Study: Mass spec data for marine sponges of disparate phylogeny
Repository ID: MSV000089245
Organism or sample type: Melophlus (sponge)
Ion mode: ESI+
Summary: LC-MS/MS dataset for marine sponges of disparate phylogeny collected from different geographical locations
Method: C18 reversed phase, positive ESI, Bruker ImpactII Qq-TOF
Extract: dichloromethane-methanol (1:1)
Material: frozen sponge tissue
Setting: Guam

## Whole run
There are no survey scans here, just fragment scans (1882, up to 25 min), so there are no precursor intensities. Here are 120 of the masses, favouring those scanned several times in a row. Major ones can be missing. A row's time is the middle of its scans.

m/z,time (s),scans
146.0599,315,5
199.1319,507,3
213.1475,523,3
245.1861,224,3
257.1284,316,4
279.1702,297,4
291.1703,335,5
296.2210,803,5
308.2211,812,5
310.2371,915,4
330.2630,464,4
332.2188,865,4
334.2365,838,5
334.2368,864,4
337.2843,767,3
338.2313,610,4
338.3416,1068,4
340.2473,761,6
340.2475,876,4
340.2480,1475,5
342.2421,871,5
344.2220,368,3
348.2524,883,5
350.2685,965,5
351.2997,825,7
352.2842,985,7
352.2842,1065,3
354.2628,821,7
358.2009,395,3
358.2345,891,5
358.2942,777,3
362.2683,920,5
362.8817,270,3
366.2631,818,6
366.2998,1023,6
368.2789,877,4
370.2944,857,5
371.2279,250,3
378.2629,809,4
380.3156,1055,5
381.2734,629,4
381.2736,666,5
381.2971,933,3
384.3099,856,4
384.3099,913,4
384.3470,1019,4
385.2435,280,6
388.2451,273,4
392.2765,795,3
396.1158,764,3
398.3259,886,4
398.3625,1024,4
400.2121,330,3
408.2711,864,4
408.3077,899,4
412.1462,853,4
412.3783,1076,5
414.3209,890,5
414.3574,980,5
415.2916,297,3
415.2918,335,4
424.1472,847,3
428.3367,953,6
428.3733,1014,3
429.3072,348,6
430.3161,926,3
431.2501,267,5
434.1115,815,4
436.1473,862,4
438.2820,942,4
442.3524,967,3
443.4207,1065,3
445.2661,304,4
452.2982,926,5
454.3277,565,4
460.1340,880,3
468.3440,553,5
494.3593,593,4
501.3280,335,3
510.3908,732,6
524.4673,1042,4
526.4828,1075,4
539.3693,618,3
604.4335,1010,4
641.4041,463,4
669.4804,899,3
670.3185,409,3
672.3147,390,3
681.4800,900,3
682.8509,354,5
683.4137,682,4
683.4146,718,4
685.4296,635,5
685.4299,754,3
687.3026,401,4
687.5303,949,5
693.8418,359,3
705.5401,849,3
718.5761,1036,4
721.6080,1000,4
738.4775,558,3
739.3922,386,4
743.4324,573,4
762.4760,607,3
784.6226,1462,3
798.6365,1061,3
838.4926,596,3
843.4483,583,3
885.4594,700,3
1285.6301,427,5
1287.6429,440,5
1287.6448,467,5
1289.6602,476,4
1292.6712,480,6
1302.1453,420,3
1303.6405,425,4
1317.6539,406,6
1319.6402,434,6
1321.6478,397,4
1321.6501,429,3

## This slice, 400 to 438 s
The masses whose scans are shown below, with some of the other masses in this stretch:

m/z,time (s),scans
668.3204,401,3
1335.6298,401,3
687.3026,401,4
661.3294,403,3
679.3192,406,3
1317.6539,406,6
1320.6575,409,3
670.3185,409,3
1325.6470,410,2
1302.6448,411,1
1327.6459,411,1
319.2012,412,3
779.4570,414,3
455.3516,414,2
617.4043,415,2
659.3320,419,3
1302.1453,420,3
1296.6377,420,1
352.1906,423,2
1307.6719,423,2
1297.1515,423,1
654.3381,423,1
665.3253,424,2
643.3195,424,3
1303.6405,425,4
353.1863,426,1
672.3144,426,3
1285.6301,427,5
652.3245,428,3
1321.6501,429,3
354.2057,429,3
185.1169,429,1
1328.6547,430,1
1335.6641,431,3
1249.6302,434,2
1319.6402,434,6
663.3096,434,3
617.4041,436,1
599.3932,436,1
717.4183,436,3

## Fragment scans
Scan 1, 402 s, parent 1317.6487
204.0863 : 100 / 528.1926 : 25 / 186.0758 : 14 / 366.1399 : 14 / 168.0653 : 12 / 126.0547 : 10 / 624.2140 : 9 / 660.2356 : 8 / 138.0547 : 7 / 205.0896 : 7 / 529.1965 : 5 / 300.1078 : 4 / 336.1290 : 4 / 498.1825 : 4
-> [M+H-H2O]+ of C63H102N2O28; probably Sarasinoside H2/I2, COC1CC(C(C)CC(=O)C=C(C)C)C2(C)CCC3(O)C(=C12)CCC1C(C)(C)C(OC2OCC(OC4OC(CO)C(O)C(O)C4NC(C)=O)C(O)C2OC2OC(COC4OC(CO)C(O)C(O)C4OC4OC(CO)C(O)C(O)C4O)C(O)C(O)C2NC(C)=O)CCC13C or a near isomer. (p = 0.78).
Peak assignments:
  m/z 126.0547 C6H8NO2+
  m/z 138.0547 C7H8NO2+
  m/z 168.0653 C8H10NO3+
  m/z 186.0758 C8H12NO4+
  m/z 204.0863 C8H14NO5+
  m/z 366.1399 C14H24NO10+
Possible structures for C63H102N2O28 [M+H-H2O]+ (probability):
  Sarasinoside H2/I2, COC1CC(C(C)CC(=O)C=C(C)C)C2(C)CCC3(O)C(=C12)CCC1C(C)(C)C(OC2OCC(OC4OC(CO)C(O)C(O)C4NC(C)=O)C(O)C2OC2OC(COC4OC(CO)C(O)C(O)C4OC4OC(CO)C(O)C(O)C4O)C(O)C(O)C2NC(C)=O)CCC13C (11%)
  other (89%)

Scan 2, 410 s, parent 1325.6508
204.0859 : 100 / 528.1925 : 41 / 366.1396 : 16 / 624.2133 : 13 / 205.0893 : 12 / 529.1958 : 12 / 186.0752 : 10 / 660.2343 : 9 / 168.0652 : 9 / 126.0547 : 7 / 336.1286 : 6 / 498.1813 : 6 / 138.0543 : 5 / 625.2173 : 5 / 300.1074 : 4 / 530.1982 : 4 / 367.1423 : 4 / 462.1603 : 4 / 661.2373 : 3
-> Tentative composition C61H101N2O29+. This ion alone may not settle the call. (p = 0.69).
Peak assignments:
  m/z 126.0547 C6H8NO2+
  m/z 138.0543 C7H8NO2+
  m/z 168.0652 C8H10NO3+
  m/z 186.0752 C8H12NO4+
  m/z 204.0859 C8H14NO5+
  m/z 300.1074 C13H18NO7+
  m/z 336.1286 C13H22NO9+
  m/z 366.1396 C14H24NO10+

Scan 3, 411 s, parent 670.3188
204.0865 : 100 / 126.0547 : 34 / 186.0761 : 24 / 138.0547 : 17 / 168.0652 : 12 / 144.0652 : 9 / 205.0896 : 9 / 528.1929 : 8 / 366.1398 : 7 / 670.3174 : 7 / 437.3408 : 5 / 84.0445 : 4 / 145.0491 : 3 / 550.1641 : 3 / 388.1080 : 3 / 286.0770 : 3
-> Small ions: 144.0652 C6H10NO3+. Candidate ion formulas, none certain: C29H53NO14P+ 0.08. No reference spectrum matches.

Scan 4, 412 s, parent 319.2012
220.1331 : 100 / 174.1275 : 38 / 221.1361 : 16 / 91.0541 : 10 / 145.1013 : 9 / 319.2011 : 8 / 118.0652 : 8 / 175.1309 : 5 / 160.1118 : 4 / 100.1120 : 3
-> Tentative composition C18H27N2O3+. (p = 0.54).
Peak assignments:
  m/z 91.0541 C7H7+
  m/z 118.0652 C8H8N+
  m/z 145.1013 C11H13+
  m/z 174.1275 C12H16N+
  m/z 220.1331 C13H18NO2+ (loss of C5H9NO)
  m/z 319.2011 C18H27N2O3+ precursor

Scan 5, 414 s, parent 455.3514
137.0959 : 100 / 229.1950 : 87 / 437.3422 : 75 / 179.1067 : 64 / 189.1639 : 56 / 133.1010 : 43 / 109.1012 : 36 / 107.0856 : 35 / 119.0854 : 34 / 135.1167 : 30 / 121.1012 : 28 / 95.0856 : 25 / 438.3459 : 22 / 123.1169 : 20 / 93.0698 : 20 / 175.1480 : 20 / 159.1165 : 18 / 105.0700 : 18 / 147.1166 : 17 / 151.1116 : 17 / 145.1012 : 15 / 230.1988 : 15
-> Ion formula C30H47O3+; adduct and structure open. (p = 1.00). Class: Prenol lipids.
Peak assignments:
  m/z 93.0698 C7H9+
  m/z 95.0856 C7H11+
  m/z 105.0700 C8H9+
  m/z 107.0856 C8H11+
  m/z 109.1012 C8H13+
  m/z 119.0854 C9H11+
  m/z 121.1012 C9H13+
  m/z 123.1169 C9H15+
  m/z 133.1010 C10H13+
  m/z 135.1167 C10H15+
  m/z 137.0959 C9H13O+
  m/z 145.1012 C11H13+
  m/z 147.1166 C11H15+
  m/z 151.1116 C10H15O+
  m/z 159.1165 C12H15+
  m/z 175.1480 C13H19+
  m/z 179.1067 C11H15O2+
  m/z 189.1639 C14H21+
  m/z 229.1950 C17H25+
  m/z 437.3422 C30H45O2+ (loss of H2O)

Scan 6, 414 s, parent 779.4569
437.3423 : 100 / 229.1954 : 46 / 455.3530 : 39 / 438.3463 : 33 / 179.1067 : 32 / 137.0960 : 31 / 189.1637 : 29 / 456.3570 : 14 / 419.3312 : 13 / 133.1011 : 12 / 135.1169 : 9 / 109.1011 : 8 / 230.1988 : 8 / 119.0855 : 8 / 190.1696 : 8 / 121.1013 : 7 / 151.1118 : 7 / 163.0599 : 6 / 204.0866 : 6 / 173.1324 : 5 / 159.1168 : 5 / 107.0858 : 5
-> Tentative composition C42H67O13+. (p = 0.65).
Peak assignments:
  m/z 107.0858 C8H11+
  m/z 109.1011 C8H13+
  m/z 119.0855 C9H11+
  m/z 121.1013 C9H13+
  m/z 133.1011 C10H13+
  m/z 135.1169 C10H15+
  m/z 137.0960 C9H13O+
  m/z 151.1118 C10H15O+
  m/z 159.1168 C12H15+
  m/z 163.0599 C6H11O5+
  m/z 173.1324 C13H17+
  m/z 179.1067 C11H15O2+
  m/z 189.1637 C14H21+
  m/z 229.1954 C17H25+
  m/z 419.3312 C30H43O+
  m/z 437.3423 C30H45O2+
  m/z 455.3530 C30H47O3+

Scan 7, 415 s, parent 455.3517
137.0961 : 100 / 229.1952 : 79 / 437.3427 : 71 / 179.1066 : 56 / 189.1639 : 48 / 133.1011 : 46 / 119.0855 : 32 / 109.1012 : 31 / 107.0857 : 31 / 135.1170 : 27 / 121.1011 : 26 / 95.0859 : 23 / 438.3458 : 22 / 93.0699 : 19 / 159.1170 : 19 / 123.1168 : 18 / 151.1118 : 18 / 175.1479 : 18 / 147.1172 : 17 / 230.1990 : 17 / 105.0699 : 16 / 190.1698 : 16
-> Ion formula C30H47O3+; adduct and structure open. (p = 1.00).
Peak assignments:
  m/z 93.0699 C7H9+
  m/z 95.0859 C7H11+
  m/z 105.0699 C8H9+
  m/z 107.0857 C8H11+
  m/z 109.1012 C8H13+
  m/z 119.0855 C9H11+
  m/z 121.1011 C9H13+
  m/z 123.1168 C9H15+
  m/z 133.1011 C10H13+
  m/z 135.1170 C10H15+
  m/z 137.0961 C9H13O+
  m/z 147.1172 C11H15+
  m/z 151.1118 C10H15O+
  m/z 159.1170 C12H15+
  m/z 175.1479 C13H19+
  m/z 179.1066 C11H15O2+
  m/z 189.1639 C14H21+
  m/z 229.1952 C17H25+
  m/z 437.3427 C30H45O2+ (loss of H2O)

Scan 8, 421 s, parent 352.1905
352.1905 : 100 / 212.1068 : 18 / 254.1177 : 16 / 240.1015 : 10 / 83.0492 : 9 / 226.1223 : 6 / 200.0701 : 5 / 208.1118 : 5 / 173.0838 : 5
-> Ion formula C22H26NO3+; adduct and structure open. (p = 0.96).
Peak assignments:
  m/z 83.0492 C5H7O+
  m/z 173.0838 C11H11NO+•
  m/z 200.0701 C12H10NO2+
  m/z 208.1118 C15H14N+
  m/z 212.1068 C14H14NO+
  m/z 226.1223 C15H16NO+
  m/z 240.1015 C15H14NO2+
  m/z 254.1177 C16H16NO2+ (loss of C6H10O)
  m/z 352.1905 C22H26NO3+ precursor

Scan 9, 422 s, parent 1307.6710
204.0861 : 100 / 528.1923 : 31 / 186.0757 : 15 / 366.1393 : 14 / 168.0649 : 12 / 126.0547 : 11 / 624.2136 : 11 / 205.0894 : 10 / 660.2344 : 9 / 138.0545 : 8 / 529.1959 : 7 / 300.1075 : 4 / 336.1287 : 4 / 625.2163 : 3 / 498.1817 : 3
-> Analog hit: Sarasinoside A1 | CC(=O)NC1C(OC2COC(OC3CCC4(C)C5=C(CCC4C3(C)C)C3CCC(C(C)CC(=O)C=C(C)C)C3(C)CC5)C(OC3OC(COC4OC(CO)C(O)C(O)C4OC4OC(CO)C(O)C(O)C4O)C(O)C(O)C3NC(C)=O)C2O)OC(CO)C(O)C1O | [M+H]+ | delta +18.0106 | +H2O. That gives C62H103N2O27+. Reads as water added: a hydrated form, or a less dehydrated ion of the same compound.
Peak assignments:
  m/z 126.0547 C6H8NO2+
  m/z 138.0545 C7H8NO2+
  m/z 168.0649 C8H10NO3+
  m/z 186.0757 C8H12NO4+
  m/z 204.0861 C8H14NO5+
  m/z 300.1075 C13H18NO7+
  m/z 336.1287 C13H22NO9+
  m/z 366.1393 C14H24NO10+

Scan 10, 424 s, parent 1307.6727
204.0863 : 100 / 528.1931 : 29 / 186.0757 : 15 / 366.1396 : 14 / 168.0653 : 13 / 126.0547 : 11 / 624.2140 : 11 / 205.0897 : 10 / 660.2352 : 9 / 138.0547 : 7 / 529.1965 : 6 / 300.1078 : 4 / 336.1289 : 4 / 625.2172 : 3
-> Ion formula C62H103N2O27+; adduct and structure open. (p = 0.99). Class: Prenol lipids.
Peak assignments:
  m/z 126.0547 C6H8NO2+
  m/z 138.0547 C7H8NO2+
  m/z 168.0653 C8H10NO3+
  m/z 186.0757 C8H12NO4+
  m/z 204.0863 C8H14NO5+
  m/z 300.1078 C13H18NO7+
  m/z 366.1396 C14H24NO10+

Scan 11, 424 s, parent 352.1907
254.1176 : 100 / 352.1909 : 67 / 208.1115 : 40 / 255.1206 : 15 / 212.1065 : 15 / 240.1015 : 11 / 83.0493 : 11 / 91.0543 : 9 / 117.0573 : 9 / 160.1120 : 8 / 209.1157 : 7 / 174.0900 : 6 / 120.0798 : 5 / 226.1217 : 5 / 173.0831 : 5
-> Ion formula C22H26NO3+; adduct and structure open. (p = 0.96).
Peak assignments:
  m/z 83.0493 C5H7O+
  m/z 91.0543 C7H7+
  m/z 120.0798 C8H10N+
  m/z 160.1120 C11H14N+
  m/z 174.0900 C11H12NO+
  m/z 208.1115 C15H14N+
  m/z 212.1065 C14H14NO+
  m/z 226.1217 C15H16NO+
  m/z 240.1015 C15H14NO2+
  m/z 254.1176 C16H16NO2+ (loss of C6H10O)
  m/z 352.1909 C22H26NO3+ precursor

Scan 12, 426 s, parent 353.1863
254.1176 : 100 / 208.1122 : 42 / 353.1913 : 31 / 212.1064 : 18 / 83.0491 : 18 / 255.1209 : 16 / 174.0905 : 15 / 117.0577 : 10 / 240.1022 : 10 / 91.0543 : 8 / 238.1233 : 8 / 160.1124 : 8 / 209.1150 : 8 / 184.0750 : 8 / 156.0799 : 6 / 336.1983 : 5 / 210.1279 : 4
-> Likely formula C21H24N2O3 ([M+H]+, ion C21H25N2O3+). (p = 0.94).
Peak assignments:
  m/z 83.0491 C5H7O+
  m/z 91.0543 C7H7+
  m/z 117.0577 C8H7N+•
  m/z 156.0799 C11H10N+
  m/z 160.1124 C11H14N+
  m/z 174.0905 C11H12NO+
  m/z 184.0750 C12H10NO+
  m/z 208.1122 C15H14N+
  m/z 210.1279 C15H16N+
  m/z 212.1064 C14H14NO+
  m/z 238.1233 C16H16NO+
  m/z 240.1022 C15H14NO2+
  m/z 254.1176 C16H16NO2+ (loss of C5H9NO)
Possible structures for C21H24N2O3 [M+H]+ (probability):
  O=C(O)C(Cc1ccccc1)NC(C(=O)N1CCCC1)c1ccccc1 (in silico) (10%)
  other (90%)

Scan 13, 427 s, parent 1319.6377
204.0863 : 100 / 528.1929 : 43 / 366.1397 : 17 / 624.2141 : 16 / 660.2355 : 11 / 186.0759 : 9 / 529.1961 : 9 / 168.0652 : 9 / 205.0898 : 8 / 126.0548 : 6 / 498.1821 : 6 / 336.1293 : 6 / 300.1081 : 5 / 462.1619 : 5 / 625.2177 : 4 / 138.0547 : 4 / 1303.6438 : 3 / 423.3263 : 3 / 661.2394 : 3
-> Likely formula C62H98N2O28 ([M+H]+, ion C62H99N2O28+). (p = 0.96).
Peak assignments:
  m/z 126.0548 C6H8NO2+
  m/z 138.0547 C7H8NO2+
  m/z 168.0652 C8H10NO3+
  m/z 186.0759 C8H12NO4+
  m/z 204.0863 C8H14NO5+
  m/z 300.1081 C13H18NO7+
  m/z 336.1293 C13H22NO9+
  m/z 366.1397 C14H24NO10+
Possible structures for C62H98N2O28 [M+H]+ (probability):
  Sarasinoside L, CC(=O)NC1C(OC2COC(OC3CCC4(C)C(CCC5=C6C(=O)CC(C(C)CC(=O)C=C(C)C)C6(C)CCC54O)C3(C)C)C(OC3OC(COC4OC(CO)C(O)C(O)C4OC4OC(CO)C(O)C(O)C4O)C(O)C(O)C3NC(C)=O)C2O)OC(CO)C(O)C1O (8%)
  CC(=O)NC1C(OC2C(OC3C(CO)OC(OC4CCC5(C)C6=CCC7(C)C(=C(CCC5C4(C)C)O6)CCC7C(C)CC(=O)C=C(C)C)C(O)(NC(C)=O)C3O)OCC(O)C2O)OC(COC2OC(CO)C(O)C(O)C2OC2OC(CO)C(O)C(O)C2O)C(O)C1O (4%)
  other (88%)

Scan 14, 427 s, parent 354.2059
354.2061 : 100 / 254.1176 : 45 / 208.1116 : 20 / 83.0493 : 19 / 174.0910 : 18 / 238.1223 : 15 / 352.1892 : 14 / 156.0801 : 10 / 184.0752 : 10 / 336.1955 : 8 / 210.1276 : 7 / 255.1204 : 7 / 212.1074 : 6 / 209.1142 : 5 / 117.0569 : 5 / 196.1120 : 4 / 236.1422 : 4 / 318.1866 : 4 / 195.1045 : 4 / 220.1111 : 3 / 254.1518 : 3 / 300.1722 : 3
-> Ion formula C22H28NO3+; adduct and structure open. (p = 0.98).
Peak assignments:
  m/z 83.0493 C5H7O+
  m/z 117.0569 C8H7N+•
  m/z 156.0801 C11H10N+
  m/z 174.0910 C11H12NO+
  m/z 184.0752 C12H10NO+
  m/z 196.1120 C14H14N+
  m/z 208.1116 C15H14N+
  m/z 210.1276 C15H16N+
  m/z 212.1074 C14H14NO+
  m/z 220.1111 C16H14N+
  m/z 236.1422 C17H18N+
  m/z 238.1223 C16H16NO+
  m/z 254.1176 C16H16NO2+
  m/z 254.1518 C17H20NO+
  m/z 300.1722 C22H22N+ (loss of 3 H2O)
  m/z 318.1866 C22H24NO+ (loss of 2 H2O)
  m/z 336.1955 C22H26NO2+ (loss of H2O)
  m/z 354.2061 C22H28NO3+ precursor

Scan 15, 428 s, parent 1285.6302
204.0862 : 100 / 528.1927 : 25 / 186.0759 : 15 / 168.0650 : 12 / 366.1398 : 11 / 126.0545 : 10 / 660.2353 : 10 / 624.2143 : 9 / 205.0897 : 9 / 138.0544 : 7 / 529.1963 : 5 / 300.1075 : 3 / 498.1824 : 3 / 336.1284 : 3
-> Tentatively Sarasinoside M, CC(=O)NC1C(OC2COC(OC3CCC4(C)C5=CCC6(C)C(=C(CCC4C3(C)C)O5)CCC6C(C)CC(=O)C=C(C)C)C(OC3OC(COC4OC(CO)C(O)C(O)C4OC4OC(CO)C(O)C(O)C4O)C(O)C(O)C3NC(C)=O)C2O)OC(CO)C(O)C1O or a related isomer (C62H98N2O27, [M+H-H2O]+). (p = 0.52).
Peak assignments:
  m/z 126.0545 C6H8NO2+
  m/z 138.0544 C7H8NO2+
  m/z 168.0650 C8H10NO3+
  m/z 186.0759 C8H12NO4+
  m/z 204.0862 C8H14NO5+
  m/z 366.1398 C14H24NO10+

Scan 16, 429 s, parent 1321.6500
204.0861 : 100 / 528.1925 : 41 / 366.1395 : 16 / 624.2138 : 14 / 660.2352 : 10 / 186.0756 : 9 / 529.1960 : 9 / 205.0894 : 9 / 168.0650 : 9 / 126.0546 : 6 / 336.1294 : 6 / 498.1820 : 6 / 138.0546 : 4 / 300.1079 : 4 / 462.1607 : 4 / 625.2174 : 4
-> Ion formula C62H99N2O28+; adduct and structure open. What was isolated is the M+2 isotope of that ion. (p = 0.95)

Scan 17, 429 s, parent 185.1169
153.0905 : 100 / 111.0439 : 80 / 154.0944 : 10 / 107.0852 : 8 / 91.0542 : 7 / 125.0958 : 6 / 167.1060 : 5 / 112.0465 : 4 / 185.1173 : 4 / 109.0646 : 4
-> Ion formula C10H17O3+; adduct and structure open. (p = 0.98).
Peak assignments:
  m/z 91.0542 C7H7+
  m/z 107.0852 C8H11+ (loss of C2H6O3)
  m/z 111.0439 C6H7O2+ (loss of C4H10O)
  m/z 125.0958 C8H13O+ (loss of C2H4O2)
  m/z 153.0905 C9H13O2+ (loss of CH4O)
  m/z 167.1060 C10H15O2+ (loss of H2O)
  m/z 185.1173 C10H17O3+ precursor

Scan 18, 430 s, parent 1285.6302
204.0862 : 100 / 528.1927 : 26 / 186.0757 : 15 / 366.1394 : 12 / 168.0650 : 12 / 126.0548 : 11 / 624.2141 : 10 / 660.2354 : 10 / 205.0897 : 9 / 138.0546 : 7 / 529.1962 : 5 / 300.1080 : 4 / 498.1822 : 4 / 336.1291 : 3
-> Tentatively Sarasinoside M, CC(=O)NC1C(OC2COC(OC3CCC4(C)C5=CCC6(C)C(=C(CCC4C3(C)C)O5)CCC6C(C)CC(=O)C=C(C)C)C(OC3OC(COC4OC(CO)C(O)C(O)C4OC4OC(CO)C(O)C(O)C4O)C(O)C(O)C3NC(C)=O)C2O)OC(CO)C(O)C1O or a related isomer (C62H98N2O27, [M+H-H2O]+). (p = 0.52).
Peak assignments:
  m/z 126.0548 C6H8NO2+
  m/z 138.0546 C7H8NO2+
  m/z 168.0650 C8H10NO3+
  m/z 186.0757 C8H12NO4+
  m/z 204.0862 C8H14NO5+
  m/z 300.1080 C13H18NO7+
  m/z 366.1394 C14H24NO10+

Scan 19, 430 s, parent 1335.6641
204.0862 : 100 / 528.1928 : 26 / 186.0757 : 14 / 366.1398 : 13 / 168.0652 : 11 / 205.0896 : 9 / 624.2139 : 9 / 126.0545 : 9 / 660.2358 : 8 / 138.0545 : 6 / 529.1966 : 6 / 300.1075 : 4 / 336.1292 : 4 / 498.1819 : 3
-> C63H102N2O28, seen as [M+H]+. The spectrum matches Sarasinoside H2/I2, COC1CC(C(C)CC(=O)C=C(C)C)C2(C)CCC3(O)C(=C12)CCC1C(C)(C)C(OC2OCC(OC4OC(CO)C(O)C(O)C4NC(C)=O)C(O)C2OC2OC(COC4OC(CO)C(O)C(O)C4OC4OC(CO)C(O)C(O)C4O)C(O)C(O)C2NC(C)=O)CCC13C (MSI level 2). A positional isomer or stereoisomer could give the same spectrum.
Peak assignments:
  m/z 126.0545 C6H8NO2+
  m/z 138.0545 C7H8NO2+
  m/z 168.0652 C8H10NO3+
  m/z 186.0757 C8H12NO4+
  m/z 204.0862 C8H14NO5+
  m/z 300.1075 C13H18NO7+
  m/z 336.1292 C13H22NO9+
  m/z 366.1398 C14H24NO10+

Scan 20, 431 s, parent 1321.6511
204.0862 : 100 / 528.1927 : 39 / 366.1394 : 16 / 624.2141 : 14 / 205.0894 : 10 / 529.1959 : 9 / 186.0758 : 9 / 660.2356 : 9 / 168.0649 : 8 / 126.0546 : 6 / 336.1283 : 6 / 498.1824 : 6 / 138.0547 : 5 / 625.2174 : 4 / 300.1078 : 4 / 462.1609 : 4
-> Ion formula C62H99N2O28+; adduct and structure open. (p = 0.93) Class: Steroids and steroid derivatives. What was isolated is the M+2 isotope of that ion.

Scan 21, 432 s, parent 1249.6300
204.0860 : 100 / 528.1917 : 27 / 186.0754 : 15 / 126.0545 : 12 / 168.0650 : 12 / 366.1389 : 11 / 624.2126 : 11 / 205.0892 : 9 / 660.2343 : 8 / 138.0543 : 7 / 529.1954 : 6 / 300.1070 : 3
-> Tentatively CC(=O)CC(C)C1CCC2C3=C(CCC21C)C1(C)CCC(OC2OCC(OC4OC(CO)C(O)C(O)C4NC(C)=O)C(O)C2OC2OC(COC4OC(CO)C(O)C(O)C4OC4OC(CO)C(O)C(O)C4O)C(O)C(O)C2NC(C)=O)C(C)(C)C1CC3 or a related isomer (C59H96N2O26, [M+H]+). (p = 0.51).
Peak assignments:
  m/z 126.0545 C6H8NO2+
  m/z 138.0543 C7H8NO2+
  m/z 168.0650 C8H10NO3+
  m/z 186.0754 C8H12NO4+
  m/z 204.0860 C8H14NO5+
  m/z 366.1389 C14H24NO10+
Possible structures for C59H96N2O26 [M+H]+ (probability):
  CC(=O)CC(C)C1CCC2C3=C(CCC21C)C1(C)CCC(OC2OCC(OC4OC(CO)C(O)C(O)C4NC(C)=O)C(O)C2OC2OC(COC4OC(CO)C(O)C(O)C4OC4OC(CO)C(O)C(O)C4O)C(O)C(O)C2NC(C)=O)C(C)(C)C1CC3 (29%)
  other (71%)

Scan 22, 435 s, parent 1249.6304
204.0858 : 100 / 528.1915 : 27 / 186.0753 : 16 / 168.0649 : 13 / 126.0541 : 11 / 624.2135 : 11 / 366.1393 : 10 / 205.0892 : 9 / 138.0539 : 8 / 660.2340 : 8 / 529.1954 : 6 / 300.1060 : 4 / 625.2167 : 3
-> Tentatively CC(=O)CC(C)C1CCC2C3=C(CCC21C)C1(C)CCC(OC2OCC(OC4OC(CO)C(O)C(O)C4NC(C)=O)C(O)C2OC2OC(COC4OC(CO)C(O)C(O)C4OC4OC(CO)C(O)C(O)C4O)C(O)C(O)C2NC(C)=O)C(C)(C)C1CC3 or a related isomer (C59H96N2O26, [M+H]+). (p = 0.51).
Peak assignments:
  m/z 126.0541 C6H8NO2+
  m/z 138.0539 C7H8NO2+
  m/z 168.0649 C8H10NO3+
  m/z 186.0753 C8H12NO4+
  m/z 204.0858 C8H14NO5+
  m/z 366.1393 C14H24NO10+
Possible structures for C59H96N2O26 [M+H]+ (probability):
  CC(=O)CC(C)C1CCC2C3=C(CCC21C)C1(C)CCC(OC2OCC(OC4OC(CO)C(O)C(O)C4NC(C)=O)C(O)C2OC2OC(COC4OC(CO)C(O)C(O)C4OC4OC(CO)C(O)C(O)C4O)C(O)C(O)C2NC(C)=O)C(C)(C)C1CC3 (29%)
  other (71%)

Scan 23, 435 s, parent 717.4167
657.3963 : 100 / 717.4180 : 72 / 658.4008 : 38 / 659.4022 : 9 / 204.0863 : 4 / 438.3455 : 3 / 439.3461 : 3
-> Likely formula C38H62O11 ([M+Na]+, ion C38H62NaO11+). (p = 0.95).
Peak assignments:
  m/z 657.3963 C36H58NaO9+ (loss of C2H4O2)
  m/z 717.4180 C38H62NaO11+ precursor
Possible structures for C38H62O11 [M+Na]+ (probability):
  CC(=O)OC(C)(C)CCC(=O)C(C)C1C(O)CC2(C)C3CC=C4C(CC(OC5OC(CO)C(O)C(O)C5O)C(O)C4(C)C)C3(C)CCC12C (6%)
  Pouoside F, CC(=O)OC1(C)CCC(OC2OC(CO)C(O)C(O)C2O)C(C)(C)C1CCC(C)=CCC(O)C=C(C)C(O)CC1C(C)=CCC(=O)C1(C)C (5%)
  CC(=O)OC(C)(C)CCC(=O)C(C)(O)C1C(O)CC2(C)C3CC=C4C(CC(C5OC(CO)C(O)C(O)C5O)C(O)C4(C)C)C3(C)CCC12C (3%)
  other (86%)

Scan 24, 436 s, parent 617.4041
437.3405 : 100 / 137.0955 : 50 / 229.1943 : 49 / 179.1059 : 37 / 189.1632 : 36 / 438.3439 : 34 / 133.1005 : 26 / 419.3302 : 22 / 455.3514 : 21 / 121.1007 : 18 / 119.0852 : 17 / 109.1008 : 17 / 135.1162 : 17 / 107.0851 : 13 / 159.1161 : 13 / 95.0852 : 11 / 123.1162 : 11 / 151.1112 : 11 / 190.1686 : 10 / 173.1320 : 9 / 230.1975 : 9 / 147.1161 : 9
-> Tentative composition C36H57O8+. (p = 0.81).
Peak assignments:
  m/z 95.0852 C7H11+
  m/z 107.0851 C8H11+
  m/z 109.1008 C8H13+
  m/z 119.0852 C9H11+
  m/z 121.1007 C9H13+
  m/z 123.1162 C9H15+
  m/z 133.1005 C10H13+
  m/z 135.1162 C10H15+
  m/z 137.0955 C9H13O+
  m/z 147.1161 C11H15+
  m/z 151.1112 C10H15O+
  m/z 159.1161 C12H15+
  m/z 173.1320 C13H17+
  m/z 179.1059 C11H15O2+
  m/z 189.1632 C14H21+
  m/z 229.1943 C17H25+
  m/z 419.3302 C30H43O+
  m/z 437.3405 C30H45O2+
  m/z 455.3514 C30H47O3+

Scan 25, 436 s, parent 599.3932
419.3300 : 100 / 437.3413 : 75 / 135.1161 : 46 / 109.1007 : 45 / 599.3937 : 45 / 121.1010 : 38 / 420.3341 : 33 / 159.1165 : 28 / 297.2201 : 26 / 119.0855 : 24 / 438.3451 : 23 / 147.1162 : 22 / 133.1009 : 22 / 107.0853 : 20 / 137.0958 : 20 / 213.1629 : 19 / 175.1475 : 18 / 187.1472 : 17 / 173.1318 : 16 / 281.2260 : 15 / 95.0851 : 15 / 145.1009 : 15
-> Ion formula C36H55O7+; adduct and structure open. (p = 0.98).
Peak assignments:
  m/z 95.0851 C7H11+
  m/z 107.0853 C8H11+
  m/z 109.1007 C8H13+
  m/z 119.0855 C9H11+
  m/z 121.1010 C9H13+
  m/z 133.1009 C10H13+
  m/z 135.1161 C10H15+
  m/z 137.0958 C9H13O+
  m/z 145.1009 C11H13+
  m/z 147.1162 C11H15+
  m/z 159.1165 C12H15+
  m/z 173.1318 C13H17+
  m/z 175.1475 C13H19+
  m/z 187.1472 C14H19+
  m/z 213.1629 C16H21+
  m/z 281.2260 C21H29+
  m/z 297.2201 C21H29O+
  m/z 419.3300 C30H43O+
  m/z 437.3413 C30H45O2+
  m/z 599.3937 C36H55O7+ precursor

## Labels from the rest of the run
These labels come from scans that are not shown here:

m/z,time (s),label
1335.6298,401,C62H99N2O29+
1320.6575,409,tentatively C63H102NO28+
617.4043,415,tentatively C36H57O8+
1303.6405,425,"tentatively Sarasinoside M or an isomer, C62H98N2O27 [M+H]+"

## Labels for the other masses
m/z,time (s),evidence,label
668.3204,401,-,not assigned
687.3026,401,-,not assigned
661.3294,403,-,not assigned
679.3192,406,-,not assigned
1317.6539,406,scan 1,"likely Sarasinoside H2/I2 or an isomer, C63H102N2O28 [M+H-H2O]+"
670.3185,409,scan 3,not assigned
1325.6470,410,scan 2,tentatively C61H101N2O29+
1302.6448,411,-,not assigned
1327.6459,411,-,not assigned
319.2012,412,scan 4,tentatively C18H27N2O3+
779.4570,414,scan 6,tentatively C42H67O13+
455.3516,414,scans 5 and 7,C30H47O3+
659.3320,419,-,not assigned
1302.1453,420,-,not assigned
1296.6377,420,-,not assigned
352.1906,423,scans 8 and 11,C22H26NO3+
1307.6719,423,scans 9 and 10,C62H103N2O27+
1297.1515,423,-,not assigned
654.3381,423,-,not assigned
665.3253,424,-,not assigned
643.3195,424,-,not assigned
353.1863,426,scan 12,probably C21H24N2O3 [M+H]+
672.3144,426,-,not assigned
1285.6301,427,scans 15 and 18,"tentatively Sarasinoside M or an isomer, C62H98N2O27 [M+H-H2O]+"
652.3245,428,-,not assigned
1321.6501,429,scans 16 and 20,perhaps an isotope peak of C62H99N2O28+
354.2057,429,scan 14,C22H28NO3+
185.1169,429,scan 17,C10H17O3+
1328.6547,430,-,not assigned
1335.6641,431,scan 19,"putatively Sarasinoside H2/I2 or an isomer, C63H102N2O28 [M+H]+"
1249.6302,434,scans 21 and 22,"tentatively CC(=O)CC(C)C1CCC2C3=C(CCC21C)C1(C)CCC(OC2OCC(OC4OC(CO)C(O)C(O)C4NC(C)=O)C(O)C2OC2OC(COC4OC(CO)C(O)C(O)C4OC4OC(CO)C(O)C(O)C4O)C(O)C(O)C2NC(C)=O)C(C)(C)C1CC3 or an isomer, C59H96N2O26 [M+H]+"
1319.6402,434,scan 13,probably C62H98N2O28 [M+H]+
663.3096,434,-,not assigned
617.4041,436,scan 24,tentatively C36H57O8+
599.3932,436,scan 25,C36H55O7+
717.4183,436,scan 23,probably C38H62O11 [M+Na]+